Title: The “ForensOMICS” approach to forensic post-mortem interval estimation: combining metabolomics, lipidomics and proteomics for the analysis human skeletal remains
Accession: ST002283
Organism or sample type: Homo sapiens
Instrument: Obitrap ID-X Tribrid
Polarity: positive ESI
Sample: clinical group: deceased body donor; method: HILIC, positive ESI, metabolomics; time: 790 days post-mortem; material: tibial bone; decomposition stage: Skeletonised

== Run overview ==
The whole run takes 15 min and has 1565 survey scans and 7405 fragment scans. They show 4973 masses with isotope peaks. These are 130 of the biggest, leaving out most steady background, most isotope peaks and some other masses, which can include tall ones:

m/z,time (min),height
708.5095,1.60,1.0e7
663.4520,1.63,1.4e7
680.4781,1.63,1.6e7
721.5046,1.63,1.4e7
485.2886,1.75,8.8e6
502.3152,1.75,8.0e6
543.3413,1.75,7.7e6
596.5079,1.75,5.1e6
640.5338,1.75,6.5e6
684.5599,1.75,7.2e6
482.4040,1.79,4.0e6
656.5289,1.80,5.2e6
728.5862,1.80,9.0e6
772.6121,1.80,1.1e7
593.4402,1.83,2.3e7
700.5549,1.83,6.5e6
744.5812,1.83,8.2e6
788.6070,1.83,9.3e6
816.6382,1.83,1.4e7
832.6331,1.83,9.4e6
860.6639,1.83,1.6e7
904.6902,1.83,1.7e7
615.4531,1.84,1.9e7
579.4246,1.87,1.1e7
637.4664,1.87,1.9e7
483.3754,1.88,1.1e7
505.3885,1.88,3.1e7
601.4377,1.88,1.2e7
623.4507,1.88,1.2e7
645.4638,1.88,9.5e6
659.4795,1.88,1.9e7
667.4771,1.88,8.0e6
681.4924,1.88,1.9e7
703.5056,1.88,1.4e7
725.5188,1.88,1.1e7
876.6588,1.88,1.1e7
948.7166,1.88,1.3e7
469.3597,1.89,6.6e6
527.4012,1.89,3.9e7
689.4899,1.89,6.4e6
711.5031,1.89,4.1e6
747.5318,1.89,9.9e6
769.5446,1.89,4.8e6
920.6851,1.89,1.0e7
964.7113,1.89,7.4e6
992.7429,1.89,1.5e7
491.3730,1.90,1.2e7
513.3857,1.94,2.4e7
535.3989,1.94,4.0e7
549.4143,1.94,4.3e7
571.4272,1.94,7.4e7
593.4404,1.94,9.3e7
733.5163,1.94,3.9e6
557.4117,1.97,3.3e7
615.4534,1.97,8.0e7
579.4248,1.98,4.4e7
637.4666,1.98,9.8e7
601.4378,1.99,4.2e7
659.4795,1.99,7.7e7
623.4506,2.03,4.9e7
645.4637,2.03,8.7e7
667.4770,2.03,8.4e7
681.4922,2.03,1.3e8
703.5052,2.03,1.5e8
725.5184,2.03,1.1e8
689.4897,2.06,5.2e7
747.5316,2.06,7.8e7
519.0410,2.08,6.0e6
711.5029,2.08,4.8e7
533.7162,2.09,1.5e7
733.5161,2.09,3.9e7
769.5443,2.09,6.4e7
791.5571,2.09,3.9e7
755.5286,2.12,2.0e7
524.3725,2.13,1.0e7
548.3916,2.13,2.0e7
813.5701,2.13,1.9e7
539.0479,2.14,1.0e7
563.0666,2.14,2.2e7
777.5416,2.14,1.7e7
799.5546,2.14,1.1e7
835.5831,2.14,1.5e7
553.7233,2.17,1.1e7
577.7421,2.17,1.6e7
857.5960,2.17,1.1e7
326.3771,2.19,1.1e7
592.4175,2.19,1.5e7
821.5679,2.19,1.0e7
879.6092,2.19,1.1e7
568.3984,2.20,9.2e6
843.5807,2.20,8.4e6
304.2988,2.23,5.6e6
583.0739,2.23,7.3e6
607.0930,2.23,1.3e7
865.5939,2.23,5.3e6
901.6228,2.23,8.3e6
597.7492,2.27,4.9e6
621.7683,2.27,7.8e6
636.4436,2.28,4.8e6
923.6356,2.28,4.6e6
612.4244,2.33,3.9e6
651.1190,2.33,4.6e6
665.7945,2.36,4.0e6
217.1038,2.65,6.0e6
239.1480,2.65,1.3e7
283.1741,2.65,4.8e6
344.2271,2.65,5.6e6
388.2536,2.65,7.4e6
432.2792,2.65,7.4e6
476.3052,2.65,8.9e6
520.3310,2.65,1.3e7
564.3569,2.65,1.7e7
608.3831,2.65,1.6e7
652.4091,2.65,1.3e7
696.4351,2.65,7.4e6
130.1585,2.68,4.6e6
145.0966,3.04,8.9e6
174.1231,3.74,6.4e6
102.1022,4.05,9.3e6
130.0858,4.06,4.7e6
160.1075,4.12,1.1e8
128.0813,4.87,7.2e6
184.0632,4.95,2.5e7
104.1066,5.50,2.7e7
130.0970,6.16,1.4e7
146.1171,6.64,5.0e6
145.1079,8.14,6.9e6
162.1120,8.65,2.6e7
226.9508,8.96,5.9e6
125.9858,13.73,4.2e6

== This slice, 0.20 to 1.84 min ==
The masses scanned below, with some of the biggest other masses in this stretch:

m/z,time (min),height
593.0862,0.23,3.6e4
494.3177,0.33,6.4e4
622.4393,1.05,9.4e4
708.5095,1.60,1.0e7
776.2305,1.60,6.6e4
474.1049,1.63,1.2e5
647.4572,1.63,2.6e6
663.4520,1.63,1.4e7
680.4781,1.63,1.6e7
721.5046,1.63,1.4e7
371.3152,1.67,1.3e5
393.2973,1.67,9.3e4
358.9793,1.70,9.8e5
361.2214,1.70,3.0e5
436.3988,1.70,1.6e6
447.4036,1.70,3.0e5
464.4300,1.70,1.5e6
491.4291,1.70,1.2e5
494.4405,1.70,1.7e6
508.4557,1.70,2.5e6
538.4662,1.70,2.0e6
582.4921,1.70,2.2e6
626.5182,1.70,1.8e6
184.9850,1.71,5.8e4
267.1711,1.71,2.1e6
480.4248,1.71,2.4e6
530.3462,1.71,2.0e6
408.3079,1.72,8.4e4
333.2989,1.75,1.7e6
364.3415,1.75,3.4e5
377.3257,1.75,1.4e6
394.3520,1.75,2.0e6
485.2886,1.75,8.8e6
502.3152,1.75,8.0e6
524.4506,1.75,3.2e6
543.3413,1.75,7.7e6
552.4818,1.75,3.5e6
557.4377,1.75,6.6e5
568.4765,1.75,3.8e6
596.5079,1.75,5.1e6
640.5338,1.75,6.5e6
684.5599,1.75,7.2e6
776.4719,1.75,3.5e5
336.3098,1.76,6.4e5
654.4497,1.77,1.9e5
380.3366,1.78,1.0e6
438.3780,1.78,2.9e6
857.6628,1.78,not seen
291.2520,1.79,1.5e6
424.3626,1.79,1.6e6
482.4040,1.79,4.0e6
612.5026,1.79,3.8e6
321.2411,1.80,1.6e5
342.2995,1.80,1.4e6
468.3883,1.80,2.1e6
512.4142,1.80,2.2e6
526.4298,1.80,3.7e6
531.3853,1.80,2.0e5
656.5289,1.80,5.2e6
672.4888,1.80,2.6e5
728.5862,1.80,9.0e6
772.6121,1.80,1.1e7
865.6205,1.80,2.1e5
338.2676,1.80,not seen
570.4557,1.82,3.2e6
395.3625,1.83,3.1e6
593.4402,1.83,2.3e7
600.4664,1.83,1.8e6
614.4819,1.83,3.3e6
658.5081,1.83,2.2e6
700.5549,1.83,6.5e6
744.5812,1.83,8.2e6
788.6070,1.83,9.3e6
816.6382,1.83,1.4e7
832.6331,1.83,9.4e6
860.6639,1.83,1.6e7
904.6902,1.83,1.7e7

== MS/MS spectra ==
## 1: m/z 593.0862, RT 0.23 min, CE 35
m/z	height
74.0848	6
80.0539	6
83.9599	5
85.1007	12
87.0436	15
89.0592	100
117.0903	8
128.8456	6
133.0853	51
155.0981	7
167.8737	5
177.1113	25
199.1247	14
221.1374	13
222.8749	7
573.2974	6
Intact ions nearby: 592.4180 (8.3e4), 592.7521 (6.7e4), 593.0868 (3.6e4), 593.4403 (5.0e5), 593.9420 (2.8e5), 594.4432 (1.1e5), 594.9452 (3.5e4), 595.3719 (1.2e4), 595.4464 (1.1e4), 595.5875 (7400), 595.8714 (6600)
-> Formula: undetermined. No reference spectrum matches. The spectrum may be mixed.

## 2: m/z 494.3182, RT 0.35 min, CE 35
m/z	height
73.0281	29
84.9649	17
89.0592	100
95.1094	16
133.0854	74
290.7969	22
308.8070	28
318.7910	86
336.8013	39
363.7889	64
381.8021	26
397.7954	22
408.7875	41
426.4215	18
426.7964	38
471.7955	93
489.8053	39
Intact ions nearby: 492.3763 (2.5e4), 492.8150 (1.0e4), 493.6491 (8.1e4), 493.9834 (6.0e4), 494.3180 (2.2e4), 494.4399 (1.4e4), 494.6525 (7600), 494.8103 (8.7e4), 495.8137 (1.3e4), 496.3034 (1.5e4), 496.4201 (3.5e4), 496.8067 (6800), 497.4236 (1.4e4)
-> Formula: undetermined. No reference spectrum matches. The spectrum may be mixed.

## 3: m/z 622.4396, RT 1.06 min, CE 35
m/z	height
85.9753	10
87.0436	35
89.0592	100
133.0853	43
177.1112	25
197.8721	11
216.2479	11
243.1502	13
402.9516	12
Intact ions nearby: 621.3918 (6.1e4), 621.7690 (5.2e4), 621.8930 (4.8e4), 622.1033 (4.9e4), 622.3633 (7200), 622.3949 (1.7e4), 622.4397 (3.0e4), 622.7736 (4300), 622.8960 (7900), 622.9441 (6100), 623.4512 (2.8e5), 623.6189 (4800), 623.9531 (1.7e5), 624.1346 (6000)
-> Formula candidates: C30H66NNaO8P+, score 0.11. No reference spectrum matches. The spectrum may be mixed.

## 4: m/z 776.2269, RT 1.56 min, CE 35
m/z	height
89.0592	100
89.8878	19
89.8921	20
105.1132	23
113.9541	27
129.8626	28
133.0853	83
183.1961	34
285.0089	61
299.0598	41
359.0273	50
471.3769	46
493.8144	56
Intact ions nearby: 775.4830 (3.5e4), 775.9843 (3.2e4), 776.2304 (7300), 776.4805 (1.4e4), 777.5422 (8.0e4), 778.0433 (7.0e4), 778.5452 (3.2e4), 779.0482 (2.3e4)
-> Likely siloxane background ion. This scan alone may not settle the call. (p = 0.93) The spectrum may be mixed.

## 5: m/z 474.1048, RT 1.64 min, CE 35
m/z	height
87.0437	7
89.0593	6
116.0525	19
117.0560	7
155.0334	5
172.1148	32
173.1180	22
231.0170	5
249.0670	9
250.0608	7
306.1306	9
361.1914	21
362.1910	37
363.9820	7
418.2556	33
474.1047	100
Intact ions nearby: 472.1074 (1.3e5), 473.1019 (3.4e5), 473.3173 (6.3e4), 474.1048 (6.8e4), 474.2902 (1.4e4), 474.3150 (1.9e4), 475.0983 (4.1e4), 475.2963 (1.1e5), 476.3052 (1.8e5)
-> Formula: undetermined. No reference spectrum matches.

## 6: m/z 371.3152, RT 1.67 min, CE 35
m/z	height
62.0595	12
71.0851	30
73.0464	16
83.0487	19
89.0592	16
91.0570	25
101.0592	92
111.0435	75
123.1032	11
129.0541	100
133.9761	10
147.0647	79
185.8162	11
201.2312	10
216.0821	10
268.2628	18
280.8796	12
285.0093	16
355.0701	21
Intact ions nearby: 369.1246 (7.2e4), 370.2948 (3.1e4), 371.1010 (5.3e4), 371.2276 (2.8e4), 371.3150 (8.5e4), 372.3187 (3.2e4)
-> [M+H]+ of C22H42O4, probably Di(2-ethylhexyl) adipate, CCCCC(CC)COC(=O)CCCCC(=O)OCC(CC)CCCC. (p = 0.72).
Peaks:
71.0851 C5H11+
83.0487 C5H7O+
101.0592 C5H9O2+
111.0435 C6H7O2+
129.0541 C6H9O3+
147.0647 C6H11O4+
Possible structures for C22H42O4 [M+H]+ (probability):
Di(2-ethylhexyl) adipate, CCCCC(CC)COC(=O)CCCCC(=O)OCC(CC)CCCC 72%
Dioctyl adipate, CCCCCCCCOC(=O)CCCCC(=O)OCCCCCCCC 7%
none of these 21%

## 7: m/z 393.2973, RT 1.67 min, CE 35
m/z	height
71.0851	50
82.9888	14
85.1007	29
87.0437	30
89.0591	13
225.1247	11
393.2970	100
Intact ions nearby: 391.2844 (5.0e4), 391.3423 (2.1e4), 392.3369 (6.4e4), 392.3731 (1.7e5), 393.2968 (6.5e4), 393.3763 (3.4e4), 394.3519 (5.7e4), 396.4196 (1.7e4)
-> Appears at about the same time as scan 6, and the two masses fit one molecule, C22H42O4, as [M+H]+ there and [M+Na]+ here. Tentatively Di(2-ethylhexyl) adipate, CCCCC(CC)COC(=O)CCCCC(=O)OCC(CC)CCCC (C22H42O4, [M+Na]+). Another ion of the same compound would help confirm this. (p = 0.67).
Peaks:
71.0851 C5H11+
85.1007 C6H13+
87.0437 C4H7O2+
393.2970 precursor

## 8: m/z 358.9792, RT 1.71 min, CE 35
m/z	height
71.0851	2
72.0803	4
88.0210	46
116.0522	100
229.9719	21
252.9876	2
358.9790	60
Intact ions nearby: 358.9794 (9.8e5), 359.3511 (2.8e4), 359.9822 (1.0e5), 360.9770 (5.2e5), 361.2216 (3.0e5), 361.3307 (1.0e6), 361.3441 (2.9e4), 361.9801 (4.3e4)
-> Likely aluminium adduct ion: AlC15H8O7S+. (p = 0.62)

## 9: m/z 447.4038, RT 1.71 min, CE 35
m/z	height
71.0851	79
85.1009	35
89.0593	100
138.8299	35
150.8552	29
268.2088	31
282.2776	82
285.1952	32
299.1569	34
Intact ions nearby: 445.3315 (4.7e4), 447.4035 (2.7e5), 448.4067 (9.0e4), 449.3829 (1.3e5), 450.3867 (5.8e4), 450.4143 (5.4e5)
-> Best ion formula, uncertain: C26H55O5+. This scan alone may not settle the call.

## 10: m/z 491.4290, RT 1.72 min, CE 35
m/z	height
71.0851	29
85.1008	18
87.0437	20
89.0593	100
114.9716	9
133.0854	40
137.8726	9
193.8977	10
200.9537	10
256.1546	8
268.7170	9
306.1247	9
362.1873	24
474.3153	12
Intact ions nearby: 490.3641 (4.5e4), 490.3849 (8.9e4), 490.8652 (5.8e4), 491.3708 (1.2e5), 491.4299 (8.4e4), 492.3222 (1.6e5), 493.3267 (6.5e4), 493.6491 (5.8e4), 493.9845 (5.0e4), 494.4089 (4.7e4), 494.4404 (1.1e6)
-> [M+H]+ of C28H58O6; a weak lead is 2-[2-[2-[2-(2-octadecoxyethoxy)ethoxy]ethoxy]ethoxy]ethanol, CCCCCCCCCCCCCCCCCCOCCOCCOCCOCCOCCO or something close to it. (p = 0.62) The spectrum may be mixed.
Peaks:
71.0851 C5H11+
85.1008 C6H13+
87.0437 C4H7O2+

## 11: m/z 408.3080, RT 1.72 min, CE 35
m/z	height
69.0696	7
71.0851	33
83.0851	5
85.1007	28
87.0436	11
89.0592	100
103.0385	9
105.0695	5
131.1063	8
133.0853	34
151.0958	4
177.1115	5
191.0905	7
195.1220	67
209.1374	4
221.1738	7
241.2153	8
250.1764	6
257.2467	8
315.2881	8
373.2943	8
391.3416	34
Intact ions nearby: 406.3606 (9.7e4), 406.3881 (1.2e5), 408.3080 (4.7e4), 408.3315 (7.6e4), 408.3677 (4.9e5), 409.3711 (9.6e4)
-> Formula: undetermined. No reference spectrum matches. The spectrum may be mixed.

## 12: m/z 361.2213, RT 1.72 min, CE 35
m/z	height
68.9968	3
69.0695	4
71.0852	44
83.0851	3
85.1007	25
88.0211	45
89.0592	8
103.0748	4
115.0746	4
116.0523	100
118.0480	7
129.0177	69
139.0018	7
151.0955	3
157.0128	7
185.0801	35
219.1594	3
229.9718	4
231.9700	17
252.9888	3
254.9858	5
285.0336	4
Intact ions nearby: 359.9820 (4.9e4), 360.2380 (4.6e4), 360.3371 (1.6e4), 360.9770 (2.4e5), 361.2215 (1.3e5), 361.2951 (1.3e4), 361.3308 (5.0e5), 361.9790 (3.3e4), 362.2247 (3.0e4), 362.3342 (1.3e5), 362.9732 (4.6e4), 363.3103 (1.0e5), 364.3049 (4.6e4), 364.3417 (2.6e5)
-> Composition C18H33O7+; not identified further. (p = 0.96) The spectrum may be mixed.
Peaks:
71.0852 C5H11+
85.1007 C6H13+
89.0592 C4H9O2+
103.0748 C5H11O2+
129.0177 C5H5O4+
157.0128 C6H5O5+
185.0801 C9H13O4+

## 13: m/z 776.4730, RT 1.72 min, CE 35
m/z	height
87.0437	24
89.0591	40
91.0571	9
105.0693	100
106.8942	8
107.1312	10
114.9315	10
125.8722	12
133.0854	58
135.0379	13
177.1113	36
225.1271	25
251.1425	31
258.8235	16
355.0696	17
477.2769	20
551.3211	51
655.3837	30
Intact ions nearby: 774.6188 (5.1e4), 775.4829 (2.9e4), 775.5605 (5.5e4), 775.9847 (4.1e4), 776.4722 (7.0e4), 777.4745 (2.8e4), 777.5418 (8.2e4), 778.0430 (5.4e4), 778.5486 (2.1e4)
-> Formula: undetermined. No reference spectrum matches.

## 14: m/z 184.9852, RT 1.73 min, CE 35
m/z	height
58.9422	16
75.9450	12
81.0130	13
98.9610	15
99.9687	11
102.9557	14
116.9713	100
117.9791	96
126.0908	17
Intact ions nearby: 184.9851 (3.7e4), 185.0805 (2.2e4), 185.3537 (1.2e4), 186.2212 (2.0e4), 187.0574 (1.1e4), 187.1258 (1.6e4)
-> Likely inorganic or metal-containing ion. (p = 0.80)

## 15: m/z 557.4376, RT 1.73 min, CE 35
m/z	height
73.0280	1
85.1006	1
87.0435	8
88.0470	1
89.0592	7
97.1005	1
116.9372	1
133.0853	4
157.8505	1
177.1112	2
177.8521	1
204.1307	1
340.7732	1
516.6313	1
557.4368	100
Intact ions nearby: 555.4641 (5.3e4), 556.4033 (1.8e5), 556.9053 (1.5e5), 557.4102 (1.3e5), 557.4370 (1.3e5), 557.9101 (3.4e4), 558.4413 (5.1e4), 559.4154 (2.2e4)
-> Formula candidates: C32H61O7+, score 0.36. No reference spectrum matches. The spectrum may be mixed.

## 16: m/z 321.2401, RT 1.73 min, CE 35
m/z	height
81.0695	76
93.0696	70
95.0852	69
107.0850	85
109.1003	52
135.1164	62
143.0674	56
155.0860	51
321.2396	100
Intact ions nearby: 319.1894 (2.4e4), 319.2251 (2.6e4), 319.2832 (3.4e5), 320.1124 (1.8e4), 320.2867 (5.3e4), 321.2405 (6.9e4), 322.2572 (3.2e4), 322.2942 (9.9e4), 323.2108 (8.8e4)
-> Best ion formula, uncertain: C20H33O3+. This scan alone may not settle the call. (p = 0.87).
Peaks:
81.0695 C6H9+
93.0696 C7H9+
95.0852 C7H11+
107.0850 C8H11+
109.1003 C8H13+
135.1164 C10H15+
321.2396 precursor

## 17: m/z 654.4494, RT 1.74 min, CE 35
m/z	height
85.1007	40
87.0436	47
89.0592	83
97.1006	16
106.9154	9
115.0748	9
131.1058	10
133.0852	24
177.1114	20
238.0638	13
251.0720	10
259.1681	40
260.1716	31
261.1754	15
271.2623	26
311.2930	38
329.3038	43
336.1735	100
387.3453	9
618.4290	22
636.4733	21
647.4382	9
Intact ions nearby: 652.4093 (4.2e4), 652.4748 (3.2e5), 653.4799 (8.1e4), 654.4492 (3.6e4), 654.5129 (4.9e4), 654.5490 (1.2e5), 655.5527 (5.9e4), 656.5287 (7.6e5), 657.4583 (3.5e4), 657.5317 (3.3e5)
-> Best ion formula, uncertain: C43H60NO4+. The call may need more than this one scan. (p = 0.68) The spectrum may be mixed.
Peaks:
85.1007 C6H13+
87.0436 C4H7O2+
97.1006 C7H13+
115.0748 C6H11O2+
131.1058 C7H15O2+
259.1681 C17H23O2+
271.2623 C17H35O2+
311.2930 C20H39O2+
329.3038 C20H41O3+
336.1735 C25H22N+
387.3453 C23H47O4+
618.4290 C43H56NO2+ loss of 2 H2O

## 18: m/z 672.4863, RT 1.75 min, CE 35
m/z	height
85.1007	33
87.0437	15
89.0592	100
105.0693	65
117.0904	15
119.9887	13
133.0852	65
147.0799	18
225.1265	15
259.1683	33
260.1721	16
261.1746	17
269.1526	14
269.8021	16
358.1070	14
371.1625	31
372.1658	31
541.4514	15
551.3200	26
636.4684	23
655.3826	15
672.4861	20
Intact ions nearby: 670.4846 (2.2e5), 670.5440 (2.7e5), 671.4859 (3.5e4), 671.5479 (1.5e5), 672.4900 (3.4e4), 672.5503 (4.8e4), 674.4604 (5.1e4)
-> C33H70NO12+; most likely C33H66O12 as [M+NH4]+. No structure assigned. This scan alone may not settle the call. (p = 0.91) The spectrum may be mixed.
Peaks:
85.1007 C6H13+
87.0437 C4H7O2+
89.0592 C4H9O2+
105.0693 C8H9+
117.0904 C6H13O2+
133.0852 C6H13O3+
147.0799 C10H11O+
225.1265 C16H17O+
259.1683 C17H23O2+
269.1526 C18H21O2+
672.4861 precursor
Possible structures for C33H66O12 [M+NH4]+ (probability):
CCCCCCCCCCCCOCCOCCOCCOCCOCCOCCOCCOCCOCCOCCC(=O)O 13%
CCCCCCCCCCCCOCCOCCOCCOCCOCCOCCOCCOCCOCCOCC(=O)OC 8%
CCCCCCCCCCCOCCOCCOCCOCCOCCOCCOCCOCCOCCOCCC(=O)OC (in silico) 6%
none of these 73%

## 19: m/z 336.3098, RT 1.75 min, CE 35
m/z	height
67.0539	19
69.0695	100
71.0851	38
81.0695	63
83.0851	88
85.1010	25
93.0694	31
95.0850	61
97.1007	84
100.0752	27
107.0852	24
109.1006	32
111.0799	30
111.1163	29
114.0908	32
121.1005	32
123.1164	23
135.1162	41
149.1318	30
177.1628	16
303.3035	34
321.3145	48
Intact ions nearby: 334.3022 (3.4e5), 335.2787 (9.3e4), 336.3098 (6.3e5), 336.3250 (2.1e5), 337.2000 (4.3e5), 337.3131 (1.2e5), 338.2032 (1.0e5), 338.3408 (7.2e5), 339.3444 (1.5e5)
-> Best ion formula, uncertain: C18H42NO4+. (p = 0.77).
Peaks:
67.0539 C5H7+
69.0695 C5H9+
71.0851 C5H11+
81.0695 C6H9+
83.0851 C6H11+
85.1010 C6H13+
93.0694 C7H9+
95.0850 C7H11+
97.1007 C7H13+
107.0852 C8H11+
109.1006 C8H13+
111.0799 C7H11O+
111.1163 C8H15+
121.1005 C9H13+
123.1164 C9H15+
135.1162 C10H15+
149.1318 C11H17+
177.1628 C13H21+

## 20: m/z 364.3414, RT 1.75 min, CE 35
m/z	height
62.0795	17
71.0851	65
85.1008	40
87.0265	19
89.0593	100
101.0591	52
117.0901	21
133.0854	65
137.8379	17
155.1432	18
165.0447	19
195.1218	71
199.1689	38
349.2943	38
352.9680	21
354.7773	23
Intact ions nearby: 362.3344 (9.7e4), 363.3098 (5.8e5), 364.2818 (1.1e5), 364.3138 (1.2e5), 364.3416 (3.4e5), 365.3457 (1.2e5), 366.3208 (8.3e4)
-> Best ion formula, uncertain: C20H46NO4+. Another ion of the same compound would help confirm this. (p = 0.70).
Peaks:
71.0851 C5H11+
85.1008 C6H13+
101.0591 C5H9O2+
117.0901 C6H13O2+
155.1432 C10H19O+
199.1689 C12H23O2+

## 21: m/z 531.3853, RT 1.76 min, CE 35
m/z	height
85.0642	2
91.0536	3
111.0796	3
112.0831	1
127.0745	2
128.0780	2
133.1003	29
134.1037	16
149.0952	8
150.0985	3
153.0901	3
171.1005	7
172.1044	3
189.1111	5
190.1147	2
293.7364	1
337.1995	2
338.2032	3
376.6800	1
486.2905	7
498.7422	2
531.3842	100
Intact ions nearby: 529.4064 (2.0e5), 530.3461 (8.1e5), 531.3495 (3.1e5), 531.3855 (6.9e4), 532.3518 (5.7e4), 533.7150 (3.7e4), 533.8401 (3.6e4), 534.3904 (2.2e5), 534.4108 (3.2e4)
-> Formula: undetermined. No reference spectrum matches. The spectrum may be mixed.

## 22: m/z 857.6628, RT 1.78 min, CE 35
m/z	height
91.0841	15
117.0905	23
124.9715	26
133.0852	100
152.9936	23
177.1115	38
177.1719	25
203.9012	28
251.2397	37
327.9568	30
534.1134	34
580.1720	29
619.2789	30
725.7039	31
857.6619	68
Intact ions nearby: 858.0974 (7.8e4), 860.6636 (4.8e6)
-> Formula: undetermined. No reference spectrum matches.

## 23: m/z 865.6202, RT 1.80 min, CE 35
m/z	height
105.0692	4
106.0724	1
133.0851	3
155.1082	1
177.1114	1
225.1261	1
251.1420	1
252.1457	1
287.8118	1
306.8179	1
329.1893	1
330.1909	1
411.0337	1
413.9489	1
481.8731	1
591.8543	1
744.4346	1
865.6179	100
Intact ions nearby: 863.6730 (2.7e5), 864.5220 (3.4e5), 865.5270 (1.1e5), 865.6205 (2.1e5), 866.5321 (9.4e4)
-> Formula: undetermined. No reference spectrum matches.

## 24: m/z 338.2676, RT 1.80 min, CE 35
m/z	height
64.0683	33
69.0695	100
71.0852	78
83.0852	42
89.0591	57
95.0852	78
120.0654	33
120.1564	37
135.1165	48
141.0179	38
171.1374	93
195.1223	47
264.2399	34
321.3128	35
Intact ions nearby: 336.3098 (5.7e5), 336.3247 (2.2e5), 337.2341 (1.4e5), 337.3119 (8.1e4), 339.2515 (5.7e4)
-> Composition C20H36NO3+; not identified further. (p = 0.92).
Peaks:
69.0695 C5H9+
71.0852 C5H11+
83.0852 C6H11+
95.0852 C7H11+
135.1165 C10H15+
171.1374 C10H19O2+

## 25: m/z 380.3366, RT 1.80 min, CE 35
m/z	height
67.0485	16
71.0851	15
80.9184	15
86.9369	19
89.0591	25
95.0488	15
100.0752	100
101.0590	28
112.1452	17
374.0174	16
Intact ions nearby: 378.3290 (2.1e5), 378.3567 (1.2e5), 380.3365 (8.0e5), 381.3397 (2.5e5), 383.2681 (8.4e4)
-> Formula: undetermined. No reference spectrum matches.

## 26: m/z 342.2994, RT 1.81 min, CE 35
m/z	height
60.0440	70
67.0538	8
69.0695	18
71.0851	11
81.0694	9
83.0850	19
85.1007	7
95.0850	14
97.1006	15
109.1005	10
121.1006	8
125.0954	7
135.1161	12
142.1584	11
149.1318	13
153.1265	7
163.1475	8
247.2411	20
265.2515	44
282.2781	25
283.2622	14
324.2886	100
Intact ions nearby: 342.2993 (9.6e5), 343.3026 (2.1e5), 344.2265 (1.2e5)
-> Composition C20H40NO3+; not identified further. (p = 1.00).
Peaks:
60.0440 C2H6NO+
67.0538 C5H7+
69.0695 C5H9+
71.0851 C5H11+
81.0694 C6H9+
83.0850 C6H11+
85.1007 C6H13+
95.0850 C7H11+
97.1006 C7H13+
109.1005 C8H13+
121.1006 C9H13+
125.0954 C8H13O+
135.1161 C10H15+
142.1584 C9H20N+
149.1318 C11H17+
153.1265 C10H17O+
163.1475 C12H19+
247.2411 C18H31+
265.2515 C18H33O+ loss of C2H7NO2
282.2781 C18H36NO+ loss of C2H4O2
283.2622 C18H35O2+ loss of C2H5NO
324.2886 C20H38NO2+ loss of H2O

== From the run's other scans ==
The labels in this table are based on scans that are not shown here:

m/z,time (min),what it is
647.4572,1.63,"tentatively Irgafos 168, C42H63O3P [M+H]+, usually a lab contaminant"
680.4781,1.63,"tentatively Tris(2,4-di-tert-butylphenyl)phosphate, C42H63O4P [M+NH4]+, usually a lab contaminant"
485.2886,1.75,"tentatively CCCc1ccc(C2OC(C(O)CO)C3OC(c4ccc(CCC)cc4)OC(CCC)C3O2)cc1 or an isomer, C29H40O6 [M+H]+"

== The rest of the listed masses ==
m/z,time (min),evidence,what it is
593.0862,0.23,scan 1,unlabelled
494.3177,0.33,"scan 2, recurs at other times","unlabelled (perhaps background, or a peak's tail)"
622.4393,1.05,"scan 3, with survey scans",probably an isotope peak of 621.7682
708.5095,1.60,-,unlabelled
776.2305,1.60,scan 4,probably a siloxane background ion
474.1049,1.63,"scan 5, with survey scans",probably an isotope peak of 471.1042
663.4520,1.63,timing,"probably [M+H]+ of the molecule that gives 680.4781 (tentatively Tris(2,4-di-tert-butylphenyl)phosphate), usually a lab contaminant"
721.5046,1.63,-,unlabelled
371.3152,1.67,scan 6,"likely Di(2-ethylhexyl) adipate, C22H42O4 [M+H]+, usually a lab contaminant"
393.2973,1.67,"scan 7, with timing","probably [M+Na]+ of the molecule that gives 371.3152 (likely Di(2-ethylhexyl) adipate), usually a lab contaminant"
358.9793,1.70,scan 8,probably an aluminium adduct ion
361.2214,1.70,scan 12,C18H33O7+ (the spectrum may be mixed)
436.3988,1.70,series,"likely an ethoxylated polymer, one of a series 44.026 Da apart in neutral mass"
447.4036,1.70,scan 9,tentatively C26H55O5+
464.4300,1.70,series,"likely an ethoxylated polymer, one of a series 44.026 Da apart in neutral mass"
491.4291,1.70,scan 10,"tentatively 2-[2-[2-[2-(2-octadecoxyethoxy)ethoxy]ethoxy]ethoxy]ethanol or an isomer, C28H58O6 [M+H]+ (the spectrum may be mixed), usually a lab contaminant"
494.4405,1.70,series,"likely an ethoxylated polymer, one of a series 44.026 Da apart in neutral mass"
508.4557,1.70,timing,"probably [M+NH4]+ of the molecule that gives 491.4291 (C28H58O6), usually a lab contaminant"
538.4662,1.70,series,"likely an ethoxylated polymer, one of a series 44.026 Da apart in neutral mass"
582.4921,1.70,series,"likely an ethoxylated polymer, one of a series 44.026 Da apart in neutral mass"
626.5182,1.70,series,"likely an ethoxylated polymer, one of a series 44.026 Da apart in neutral mass"
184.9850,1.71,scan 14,probably an inorganic or metal-containing ion
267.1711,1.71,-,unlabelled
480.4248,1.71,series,"likely an ethoxylated polymer, one of a series 44.026 Da apart in neutral mass"
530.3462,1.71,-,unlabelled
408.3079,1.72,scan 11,unlabelled
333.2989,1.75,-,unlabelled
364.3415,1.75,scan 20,"tentatively C20H46NO4+, in a PEG-type series, so probably a contaminant"
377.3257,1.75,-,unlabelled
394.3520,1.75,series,"likely an ethoxylated polymer, one of a series 44.026 Da apart in neutral mass"
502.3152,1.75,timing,probably [M+NH4]+ of the molecule that gives 485.2886 (C29H40O6)
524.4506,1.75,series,"likely an ethoxylated polymer, one of a series 44.026 Da apart in neutral mass"
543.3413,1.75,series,"likely an ethoxylated polymer, one of a series 44.026 Da apart in neutral mass"
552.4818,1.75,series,"likely an ethoxylated polymer, one of a series 44.026 Da apart in neutral mass"
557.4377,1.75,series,"likely an ethoxylated polymer, one of a series 44.026 Da apart in neutral mass"
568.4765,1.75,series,"likely an ethoxylated polymer, one of a series 44.026 Da apart in neutral mass"
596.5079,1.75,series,"likely an ethoxylated polymer, one of a series 44.026 Da apart in neutral mass"
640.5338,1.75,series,"likely an ethoxylated polymer, one of a series 44.026 Da apart in neutral mass"
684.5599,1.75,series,"likely an ethoxylated polymer, one of a series 44.026 Da apart in neutral mass"
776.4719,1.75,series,"likely an ethoxylated polymer, one of a series 44.026 Da apart in neutral mass"
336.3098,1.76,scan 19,"tentatively C18H42NO4+, in a PEG-type series, so probably a contaminant"
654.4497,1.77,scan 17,tentatively C43H60NO4+ (the spectrum may be mixed)
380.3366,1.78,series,"likely an ethoxylated polymer, one of a series 44.026 Da apart in neutral mass"
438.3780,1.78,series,"likely an ethoxylated polymer, one of a series 44.026 Da apart in neutral mass"
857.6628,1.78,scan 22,unlabelled
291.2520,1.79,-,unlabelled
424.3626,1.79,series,"likely an ethoxylated polymer, one of a series 44.026 Da apart in neutral mass"
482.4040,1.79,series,"likely an ethoxylated polymer, one of a series 44.026 Da apart in neutral mass"
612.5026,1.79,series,"likely an ethoxylated polymer, one of a series 44.026 Da apart in neutral mass"
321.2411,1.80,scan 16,tentatively C20H33O3+
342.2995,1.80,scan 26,C20H40NO3+
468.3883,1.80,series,"likely an ethoxylated polymer, one of a series 44.026 Da apart in neutral mass"
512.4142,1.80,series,"likely an ethoxylated polymer, one of a series 44.026 Da apart in neutral mass"
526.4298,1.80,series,"likely an ethoxylated polymer, one of a series 44.026 Da apart in neutral mass"
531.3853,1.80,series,"likely an ethoxylated polymer, one of a series 44.026 Da apart in neutral mass"
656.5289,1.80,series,"likely an ethoxylated polymer, one of a series 44.026 Da apart in neutral mass"
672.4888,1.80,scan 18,"probably C33H66O12 [M+NH4]+ (the spectrum may be mixed), in a PEG-type series, so probably a contaminant"
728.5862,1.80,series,"likely an ethoxylated polymer, one of a series 44.026 Da apart in neutral mass"
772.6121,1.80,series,"likely an ethoxylated polymer, one of a series 44.026 Da apart in neutral mass"
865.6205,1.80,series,"likely an ethoxylated polymer, one of a series 44.026 Da apart in neutral mass"
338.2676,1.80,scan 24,"C20H36NO3+ (not in the survey scan, so doubtful)"
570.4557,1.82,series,"likely an ethoxylated polymer, one of a series 44.026 Da apart in neutral mass"
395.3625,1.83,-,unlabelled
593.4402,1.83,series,"likely an ethoxylated polymer, one of a series 44.026 Da apart in neutral mass"
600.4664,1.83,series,"likely an ethoxylated polymer, one of a series 44.026 Da apart in neutral mass"
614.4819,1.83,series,"likely an ethoxylated polymer, one of a series 44.026 Da apart in neutral mass"
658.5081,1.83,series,"likely an ethoxylated polymer, one of a series 44.026 Da apart in neutral mass"
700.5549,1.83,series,"likely an ethoxylated polymer, one of a series 44.026 Da apart in neutral mass"
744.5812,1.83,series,"likely an ethoxylated polymer, one of a series 44.026 Da apart in neutral mass"
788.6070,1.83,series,"likely an ethoxylated polymer, one of a series 44.026 Da apart in neutral mass"
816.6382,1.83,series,"likely an ethoxylated polymer, one of a series 44.026 Da apart in neutral mass"
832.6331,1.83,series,"likely an ethoxylated polymer, one of a series 44.026 Da apart in neutral mass"
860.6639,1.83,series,"likely an ethoxylated polymer, one of a series 44.026 Da apart in neutral mass"
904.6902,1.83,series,"likely an ethoxylated polymer, one of a series 44.026 Da apart in neutral mass"

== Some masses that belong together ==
- At 1.63 min, 2 masses probably come from one molecule, tentatively Tris(2,4-di-tert-butylphenyl)phosphate (C42H63O4P), usually a lab contaminant: 680.4781 [M+NH4]+ and 663.4520 [M+H]+.
- At 1.67 min, 2 masses probably come from one molecule, likely Di(2-ethylhexyl) adipate (C22H42O4), usually a lab contaminant: 371.3152 [M+H]+ and 393.2973 [M+Na]+.
- At 1.70 min, 2 masses probably come from one molecule, tentatively 2-[2-[2-[2-(2-octadecoxyethoxy)ethoxy]ethoxy]ethoxy]ethanol or an isomer (C28H58O6), usually a lab contaminant: 491.4291 [M+H]+ and 508.4557 [M+NH4]+.
- At 1.75 min, 2 masses probably come from one molecule, tentatively CCCc1ccc(C2OC(C(O)CO)C3OC(c4ccc(CCC)cc4)OC(CCC)C3O2)cc1 or an isomer (C29H40O6): 485.2886 [M+H]+ and 502.3152 [M+NH4]+.